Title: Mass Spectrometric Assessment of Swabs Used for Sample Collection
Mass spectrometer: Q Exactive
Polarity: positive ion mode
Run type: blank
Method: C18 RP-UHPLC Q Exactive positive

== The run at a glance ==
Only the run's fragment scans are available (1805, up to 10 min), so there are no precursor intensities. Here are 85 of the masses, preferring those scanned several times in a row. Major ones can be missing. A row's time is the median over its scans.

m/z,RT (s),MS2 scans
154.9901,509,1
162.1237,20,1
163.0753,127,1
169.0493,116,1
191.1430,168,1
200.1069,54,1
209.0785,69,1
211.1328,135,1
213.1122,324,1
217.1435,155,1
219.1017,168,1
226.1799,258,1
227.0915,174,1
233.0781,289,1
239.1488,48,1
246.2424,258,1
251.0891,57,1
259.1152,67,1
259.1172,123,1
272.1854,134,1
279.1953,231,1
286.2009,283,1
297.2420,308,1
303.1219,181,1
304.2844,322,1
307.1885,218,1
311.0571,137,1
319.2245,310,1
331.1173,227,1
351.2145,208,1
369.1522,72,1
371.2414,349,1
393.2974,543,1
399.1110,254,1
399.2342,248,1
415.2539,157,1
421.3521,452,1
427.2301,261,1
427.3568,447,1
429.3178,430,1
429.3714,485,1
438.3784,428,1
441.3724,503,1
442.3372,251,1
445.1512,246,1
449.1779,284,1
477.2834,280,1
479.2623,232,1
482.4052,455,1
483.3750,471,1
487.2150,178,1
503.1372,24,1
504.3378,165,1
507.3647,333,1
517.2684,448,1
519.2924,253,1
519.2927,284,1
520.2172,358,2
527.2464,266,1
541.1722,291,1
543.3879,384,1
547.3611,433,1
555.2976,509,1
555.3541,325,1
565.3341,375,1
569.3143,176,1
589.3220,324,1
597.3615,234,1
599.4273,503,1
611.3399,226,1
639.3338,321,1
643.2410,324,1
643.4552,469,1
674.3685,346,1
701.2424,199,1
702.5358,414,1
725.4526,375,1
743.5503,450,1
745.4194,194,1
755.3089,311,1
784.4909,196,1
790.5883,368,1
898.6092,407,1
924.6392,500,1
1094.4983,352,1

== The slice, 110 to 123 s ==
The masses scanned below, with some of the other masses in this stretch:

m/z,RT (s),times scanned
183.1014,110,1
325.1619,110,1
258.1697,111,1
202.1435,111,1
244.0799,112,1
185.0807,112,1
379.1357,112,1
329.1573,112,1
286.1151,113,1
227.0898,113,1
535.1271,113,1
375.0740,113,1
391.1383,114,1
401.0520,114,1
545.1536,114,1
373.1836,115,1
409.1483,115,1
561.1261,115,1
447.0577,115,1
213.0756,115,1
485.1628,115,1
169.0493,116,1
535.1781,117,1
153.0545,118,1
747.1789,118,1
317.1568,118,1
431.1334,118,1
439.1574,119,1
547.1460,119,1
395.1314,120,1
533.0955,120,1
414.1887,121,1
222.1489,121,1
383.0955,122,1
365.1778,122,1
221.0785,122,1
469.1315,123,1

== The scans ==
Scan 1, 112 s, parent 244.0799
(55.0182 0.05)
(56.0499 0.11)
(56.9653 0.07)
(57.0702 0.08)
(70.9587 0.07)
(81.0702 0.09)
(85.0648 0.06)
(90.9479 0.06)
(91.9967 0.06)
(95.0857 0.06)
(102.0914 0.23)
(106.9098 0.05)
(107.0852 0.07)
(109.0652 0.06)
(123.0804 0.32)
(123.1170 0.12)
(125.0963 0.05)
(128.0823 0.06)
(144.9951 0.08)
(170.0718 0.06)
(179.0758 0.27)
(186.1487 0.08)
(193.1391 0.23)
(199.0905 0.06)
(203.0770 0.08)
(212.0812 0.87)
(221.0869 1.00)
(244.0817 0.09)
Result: Low-mass fragments fit 102.0914 C5H12NO+, 85.0648 C5H9O+, 81.0702 C6H9+, 57.0702 C4H9+, 56.0499 C3H6N+. Formula: undetermined. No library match.

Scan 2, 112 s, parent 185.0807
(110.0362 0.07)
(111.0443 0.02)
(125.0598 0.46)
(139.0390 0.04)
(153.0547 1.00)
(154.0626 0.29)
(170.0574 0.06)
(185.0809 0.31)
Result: [M+H]+, C9H12O4, COc1cc(O)cc(OC)c1OC, 3,4,5-Trimethoxyphenol [level 2].
Peak assignments: m/z 111.0443 C6H7O2+ (C3H6O2 lost); m/z 125.0598 C7H9O2+ (C2H4O2 lost); m/z 139.0390 C7H7O3+ (C2H6O lost); m/z 153.0547 C8H9O3+ (CH4O lost); m/z 154.0626 C8H10O3+•; m/z 185.0809 C9H13O4+ precursor

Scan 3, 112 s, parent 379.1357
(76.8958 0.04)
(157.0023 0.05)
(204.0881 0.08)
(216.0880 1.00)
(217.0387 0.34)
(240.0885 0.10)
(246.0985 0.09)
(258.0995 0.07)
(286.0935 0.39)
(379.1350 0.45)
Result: Likely formula C15H18N6O6 ([M+H]+, ion C15H19N6O6+). A better scan would help confirm this. Confidence 0.85.
Ranked candidates for C15H18N6O6 [M+H]+: COC(=O)NC(C(=O)O)C(O)Cc1c(C)nc2n(C)c3nc[nH]c3c(=O)n12 (in silico), p=18%; other, p=82%
Peak assignments: m/z 204.0881 C9H10N5O+; m/z 216.0880 C10H10N5O+; m/z 240.0885 C12H10N5O+; m/z 258.0995 C12H12N5O2+; m/z 286.0935 C13H12N5O3+ (C2H7NO3 lost); m/z 379.1350 C15H19N6O6+ precursor

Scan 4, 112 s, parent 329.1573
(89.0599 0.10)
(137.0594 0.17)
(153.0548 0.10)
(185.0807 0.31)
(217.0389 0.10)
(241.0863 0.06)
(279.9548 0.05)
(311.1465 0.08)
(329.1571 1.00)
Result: Tentative composition C14H26NaO7+. Confidence 0.69.
Peak assignments: m/z 89.0599 C4H9O2+; m/z 137.0594 C8H9O2+; m/z 153.0548 C8H9O3+; m/z 185.0807 C9H13O4+; m/z 311.1465 C14H24NaO6+ (H2O lost); m/z 329.1571 C14H26NaO7+ precursor

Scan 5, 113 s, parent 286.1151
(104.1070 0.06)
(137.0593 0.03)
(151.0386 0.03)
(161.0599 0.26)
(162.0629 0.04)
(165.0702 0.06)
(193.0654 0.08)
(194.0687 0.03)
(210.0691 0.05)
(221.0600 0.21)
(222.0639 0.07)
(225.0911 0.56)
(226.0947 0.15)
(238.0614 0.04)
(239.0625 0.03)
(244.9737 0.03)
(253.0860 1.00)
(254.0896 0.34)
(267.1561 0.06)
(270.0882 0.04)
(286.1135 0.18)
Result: Tentative composition C17H17O4+. What was isolated is the M+1 isotope of that ion. Confidence 0.57.

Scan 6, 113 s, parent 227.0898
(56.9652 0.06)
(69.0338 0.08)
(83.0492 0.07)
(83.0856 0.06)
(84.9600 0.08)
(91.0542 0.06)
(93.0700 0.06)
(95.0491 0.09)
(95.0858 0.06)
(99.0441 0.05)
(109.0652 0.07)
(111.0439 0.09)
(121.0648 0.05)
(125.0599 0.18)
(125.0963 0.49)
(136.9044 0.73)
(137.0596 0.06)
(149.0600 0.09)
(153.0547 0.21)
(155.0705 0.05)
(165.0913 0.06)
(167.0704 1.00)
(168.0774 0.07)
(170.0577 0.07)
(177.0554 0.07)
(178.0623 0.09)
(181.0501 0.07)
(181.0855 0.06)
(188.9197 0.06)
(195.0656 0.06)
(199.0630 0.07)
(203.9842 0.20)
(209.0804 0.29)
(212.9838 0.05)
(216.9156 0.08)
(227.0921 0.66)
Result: Tentative composition C11H15O5+. A better scan would help confirm this. Confidence 0.83.
Peak assignments: m/z 69.0338 C4H5O+; m/z 83.0492 C5H7O+; m/z 83.0856 C6H11+; m/z 91.0542 C7H7+; m/z 93.0700 C7H9+; m/z 95.0491 C6H7O+; m/z 95.0858 C7H11+; m/z 99.0441 C5H7O2+; m/z 109.0652 C7H9O+; m/z 111.0439 C6H7O2+; m/z 121.0648 C8H9O+; m/z 125.0599 C7H9O2+; m/z 137.0596 C8H9O2+ (C3H6O3 lost); m/z 149.0600 C9H9O2+ (C2H6O3 lost); m/z 153.0547 C8H9O3+ (C3H6O2 lost); m/z 155.0705 C8H11O3+ (C3H4O2 lost); m/z 165.0913 C10H13O2+ (CH2O3 lost); m/z 167.0704 C9H11O3+ (C2H4O2 lost); m/z 177.0554 C10H9O3+; m/z 181.0501 C9H9O4+ (C2H6O lost); m/z 181.0855 C10H13O3+ (CH2O2 lost); m/z 195.0656 C10H11O4+ (CH4O lost); m/z 209.0804 C11H13O4+ (H2O lost); m/z 227.0921 C11H15O5+ precursor

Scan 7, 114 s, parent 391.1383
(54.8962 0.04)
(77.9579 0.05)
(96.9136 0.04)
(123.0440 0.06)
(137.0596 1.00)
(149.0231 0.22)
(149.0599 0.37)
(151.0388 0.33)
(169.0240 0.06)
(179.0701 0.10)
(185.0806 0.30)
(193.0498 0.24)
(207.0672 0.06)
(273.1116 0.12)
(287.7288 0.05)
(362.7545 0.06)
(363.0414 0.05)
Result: Tentative composition C20H23O8+. Confidence 0.83.
Peak assignments: m/z 123.0440 C7H7O2+; m/z 137.0596 C8H9O2+; m/z 149.0231 C8H5O3+; m/z 149.0599 C9H9O2+; m/z 151.0388 C8H7O3+; m/z 179.0701 C10H11O3+; m/z 185.0806 C9H13O4+; m/z 193.0498 C10H9O4+; m/z 273.1116 C16H17O4+

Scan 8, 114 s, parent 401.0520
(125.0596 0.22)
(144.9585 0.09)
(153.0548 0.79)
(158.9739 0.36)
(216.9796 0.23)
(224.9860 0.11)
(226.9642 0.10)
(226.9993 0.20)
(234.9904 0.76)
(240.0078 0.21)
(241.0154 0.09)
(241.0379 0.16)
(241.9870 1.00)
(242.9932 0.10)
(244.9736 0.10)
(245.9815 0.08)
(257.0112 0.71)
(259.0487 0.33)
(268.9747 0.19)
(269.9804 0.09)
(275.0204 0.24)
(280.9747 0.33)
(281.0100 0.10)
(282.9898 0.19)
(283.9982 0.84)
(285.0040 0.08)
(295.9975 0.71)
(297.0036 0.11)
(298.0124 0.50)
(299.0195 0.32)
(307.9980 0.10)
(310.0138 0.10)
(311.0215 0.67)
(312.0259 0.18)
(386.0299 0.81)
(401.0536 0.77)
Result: Reads as metal adduct ion. Confidence 0.59.

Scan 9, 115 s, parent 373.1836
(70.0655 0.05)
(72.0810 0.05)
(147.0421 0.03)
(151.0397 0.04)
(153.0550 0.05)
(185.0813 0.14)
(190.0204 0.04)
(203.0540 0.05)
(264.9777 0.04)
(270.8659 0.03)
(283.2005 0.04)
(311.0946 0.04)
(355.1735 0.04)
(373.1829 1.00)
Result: Precursor loses H2O to 355.1735. Low-mass fragments fit 153.0550 C8H9O3+, 72.0810 C4H10N+, 70.0655 C4H8N+. Often a marker: 70.0655 (proline immonium); isomers are possible. Formula: undetermined. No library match.

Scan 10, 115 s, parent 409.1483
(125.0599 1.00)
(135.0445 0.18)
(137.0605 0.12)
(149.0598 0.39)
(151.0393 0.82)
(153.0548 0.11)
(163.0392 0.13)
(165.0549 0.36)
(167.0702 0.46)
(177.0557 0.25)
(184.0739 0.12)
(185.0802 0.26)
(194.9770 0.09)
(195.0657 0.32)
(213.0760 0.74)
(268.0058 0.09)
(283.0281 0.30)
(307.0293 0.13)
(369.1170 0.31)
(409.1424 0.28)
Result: Likely formula C20H24O9 ([M+H]+, ion C20H25O9+). Confidence 0.84.
Ranked candidates for C20H24O9 [M+H]+: COc1cc(C(=O)C(CO)Oc2ccc(C(O)C(O)CO)cc2OC)ccc1O (in silico), p=8%; COc1cc(C(O)C(CO)Oc2c(OC)cc(C(=O)CO)cc2OC)ccc1O, p=3%; other, p=89%
Peak assignments: m/z 125.0599 C7H9O2+; m/z 135.0445 C8H7O2+; m/z 137.0605 C8H9O2+; m/z 149.0598 C9H9O2+; m/z 151.0393 C8H7O3+; m/z 153.0548 C8H9O3+; m/z 163.0392 C9H7O3+; m/z 165.0549 C9H9O3+; m/z 167.0702 C9H11O3+; m/z 177.0557 C10H9O3+; m/z 185.0802 C9H13O4+; m/z 195.0657 C10H11O4+; m/z 213.0760 C10H13O5+; m/z 369.1170 C17H21O9+ (C3H4 lost)

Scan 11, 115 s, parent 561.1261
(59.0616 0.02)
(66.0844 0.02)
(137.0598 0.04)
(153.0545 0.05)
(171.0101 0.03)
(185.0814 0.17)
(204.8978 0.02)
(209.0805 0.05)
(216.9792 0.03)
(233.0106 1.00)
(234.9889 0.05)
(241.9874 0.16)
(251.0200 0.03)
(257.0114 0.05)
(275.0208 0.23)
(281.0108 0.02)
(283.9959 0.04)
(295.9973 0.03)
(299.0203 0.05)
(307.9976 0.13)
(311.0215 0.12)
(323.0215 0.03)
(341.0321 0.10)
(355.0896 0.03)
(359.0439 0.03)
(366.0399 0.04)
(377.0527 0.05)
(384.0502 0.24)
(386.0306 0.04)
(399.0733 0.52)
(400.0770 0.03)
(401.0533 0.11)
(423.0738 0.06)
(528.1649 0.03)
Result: Precursor loses C6H10O5 to 399.0733. Ranked ion formulas (unconfirmed): C23H29O14S+, score 0.29. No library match.

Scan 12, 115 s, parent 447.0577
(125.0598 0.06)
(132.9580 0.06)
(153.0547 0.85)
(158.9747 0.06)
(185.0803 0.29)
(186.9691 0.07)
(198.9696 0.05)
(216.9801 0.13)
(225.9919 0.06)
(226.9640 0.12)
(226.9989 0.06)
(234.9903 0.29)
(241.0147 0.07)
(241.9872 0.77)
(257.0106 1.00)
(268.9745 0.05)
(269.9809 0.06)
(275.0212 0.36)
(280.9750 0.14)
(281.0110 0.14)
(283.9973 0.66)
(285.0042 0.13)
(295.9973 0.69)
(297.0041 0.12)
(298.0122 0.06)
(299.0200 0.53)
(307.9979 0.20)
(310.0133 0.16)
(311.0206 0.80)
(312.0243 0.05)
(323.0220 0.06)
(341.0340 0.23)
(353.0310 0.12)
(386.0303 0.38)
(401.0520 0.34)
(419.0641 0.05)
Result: Precursor loses CH2O2 to 401.0520, C6H10O5 to 285.0042. Low-mass fragments fit 153.0547 C8H9O3+, 125.0598 C7H9O2+. Ranked ion formulas (unconfirmed): C17H19O12S+, score 0.17; C20H16ClN2O8+, score 0.14. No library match.

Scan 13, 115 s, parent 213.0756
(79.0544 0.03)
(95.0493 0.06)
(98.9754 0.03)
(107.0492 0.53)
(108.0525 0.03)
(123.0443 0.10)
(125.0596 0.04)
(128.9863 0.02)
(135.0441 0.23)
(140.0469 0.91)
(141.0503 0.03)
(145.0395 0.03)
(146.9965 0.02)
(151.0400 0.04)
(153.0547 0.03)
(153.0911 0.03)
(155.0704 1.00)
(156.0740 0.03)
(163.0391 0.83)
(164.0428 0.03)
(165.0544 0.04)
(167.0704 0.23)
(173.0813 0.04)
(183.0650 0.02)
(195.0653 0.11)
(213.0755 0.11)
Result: Ion formula C10H13O5+; adduct and structure open. Confidence 1.00. Class: Organooxygen compounds.
Peak assignments: m/z 95.0493 C6H7O+; m/z 107.0492 C7H7O+; m/z 123.0443 C7H7O2+ (C3H6O3 lost); m/z 125.0596 C7H9O2+ (C3H4O3 lost); m/z 135.0441 C8H7O2+ (C2H6O3 lost); m/z 140.0469 C7H8O3+•; m/z 151.0400 C8H7O3+ (C2H6O2 lost); m/z 155.0704 C8H11O3+ (C2H2O2 lost); m/z 163.0391 C9H7O3+; m/z 167.0704 C9H11O3+ (CH2O2 lost); m/z 195.0653 C10H11O4+ (H2O lost); m/z 213.0755 C10H13O5+ precursor

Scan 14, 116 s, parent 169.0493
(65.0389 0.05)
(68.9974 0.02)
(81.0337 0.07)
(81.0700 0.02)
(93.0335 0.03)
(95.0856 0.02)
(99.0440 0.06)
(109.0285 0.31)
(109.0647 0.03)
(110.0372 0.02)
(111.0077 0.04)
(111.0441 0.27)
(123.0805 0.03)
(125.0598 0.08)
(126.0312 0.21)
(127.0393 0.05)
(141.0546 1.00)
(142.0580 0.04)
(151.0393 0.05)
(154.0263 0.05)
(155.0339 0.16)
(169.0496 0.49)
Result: Ion formula C8H9O4+; adduct and structure open. Confidence 1.00.
Peak assignments: m/z 65.0389 C5H5+; m/z 81.0337 C5H5O+ (C3H4O3 lost); m/z 99.0440 C5H7O2+ (C3H2O2 lost); m/z 109.0285 C6H5O2+ (C2H4O2 lost); m/z 111.0077 C5H3O3+ (C3H6O lost); m/z 111.0441 C6H7O2+ (C2H2O2 lost); m/z 125.0598 C7H9O2+ (CO2 lost); m/z 126.0312 C6H6O3+•; m/z 127.0393 C6H7O3+ (C2H2O lost); m/z 141.0546 C7H9O3+ (CO lost); m/z 151.0393 C8H7O3+ (H2O lost); m/z 155.0339 C7H7O4+ (CH2 lost); m/z 169.0496 C8H9O4+ precursor

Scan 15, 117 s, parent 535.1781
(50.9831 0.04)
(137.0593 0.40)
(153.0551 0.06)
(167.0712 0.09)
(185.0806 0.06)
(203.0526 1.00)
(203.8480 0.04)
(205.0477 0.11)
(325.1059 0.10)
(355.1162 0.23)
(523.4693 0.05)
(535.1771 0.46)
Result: Likely formula C24H32O12 ([M+Na]+, ion C24H32NaO12+). Confidence 0.99.
Ranked candidates for C24H32O12 [M+Na]+: COc1cc(C(OC2OC(CO)C(O)C(O)C2O)C(CO)c2cc(OC)c(O)c(OC)c2)ccc1O (in silico), p=14%; other, p=86%
Peak assignments: m/z 137.0593 C8H9O2+; m/z 153.0551 C8H9O3+; m/z 167.0712 C9H11O3+; m/z 185.0806 C9H13O4+; m/z 203.0526 C6H12NaO6+; m/z 205.0477 C9H10NaO4+; m/z 325.1059 C17H18NaO5+; m/z 355.1162 C18H20NaO6+; m/z 535.1771 C24H32NaO12+ precursor

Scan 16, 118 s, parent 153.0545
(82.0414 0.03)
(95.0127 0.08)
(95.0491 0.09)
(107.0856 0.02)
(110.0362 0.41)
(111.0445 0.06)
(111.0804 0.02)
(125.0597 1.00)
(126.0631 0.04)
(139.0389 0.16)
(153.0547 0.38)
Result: Ion formula C8H9O3+; adduct and structure open. Confidence 1.00.
Peak assignments: m/z 95.0127 C5H3O2+ (C3H6O lost); m/z 95.0491 C6H7O+ (C2H2O2 lost); m/z 110.0362 C6H6O2+•; m/z 111.0445 C6H7O2+ (C2H2O lost); m/z 125.0597 C7H9O2+ (CO lost); m/z 139.0389 C7H7O3+ (CH2 lost); m/z 153.0547 C8H9O3+ precursor

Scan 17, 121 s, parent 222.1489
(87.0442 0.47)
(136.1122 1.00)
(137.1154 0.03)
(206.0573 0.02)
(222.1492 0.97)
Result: Ion formula C13H20NO2+; adduct and structure open. Confidence 1.00.
Peak assignments: m/z 87.0442 C4H7O2+; m/z 136.1122 C9H14N+ (C4H6O2 lost); m/z 222.1492 C13H20NO2+ precursor

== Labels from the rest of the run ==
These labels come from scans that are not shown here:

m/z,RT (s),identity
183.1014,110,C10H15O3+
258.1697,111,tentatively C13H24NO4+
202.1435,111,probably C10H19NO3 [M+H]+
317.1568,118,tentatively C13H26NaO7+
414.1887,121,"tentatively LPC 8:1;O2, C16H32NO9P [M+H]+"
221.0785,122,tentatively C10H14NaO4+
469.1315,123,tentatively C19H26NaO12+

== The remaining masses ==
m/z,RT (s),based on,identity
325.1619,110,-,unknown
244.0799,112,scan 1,unknown
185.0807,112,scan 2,"putatively 3,4,5-Trimethoxyphenol, C9H12O4 [M+H]+"
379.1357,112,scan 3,probably C15H18N6O6 [M+H]+
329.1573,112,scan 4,tentatively C14H26NaO7+
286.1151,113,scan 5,perhaps an isotope peak of C17H17O4+
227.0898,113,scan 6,tentatively C11H15O5+
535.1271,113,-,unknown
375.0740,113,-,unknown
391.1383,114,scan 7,tentatively C20H23O8+
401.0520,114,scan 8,probably a metal adduct ion
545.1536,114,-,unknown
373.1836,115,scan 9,unknown
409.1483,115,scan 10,probably C20H24O9 [M+H]+
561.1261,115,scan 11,unknown
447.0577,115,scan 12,unknown
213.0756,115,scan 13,C10H13O5+
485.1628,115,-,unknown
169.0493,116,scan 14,C8H9O4+
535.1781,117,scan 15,probably C24H32O12 [M+Na]+
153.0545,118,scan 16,C8H9O3+
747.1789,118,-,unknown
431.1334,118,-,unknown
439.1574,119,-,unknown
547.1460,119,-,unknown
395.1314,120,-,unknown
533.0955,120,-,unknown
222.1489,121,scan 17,C13H20NO2+
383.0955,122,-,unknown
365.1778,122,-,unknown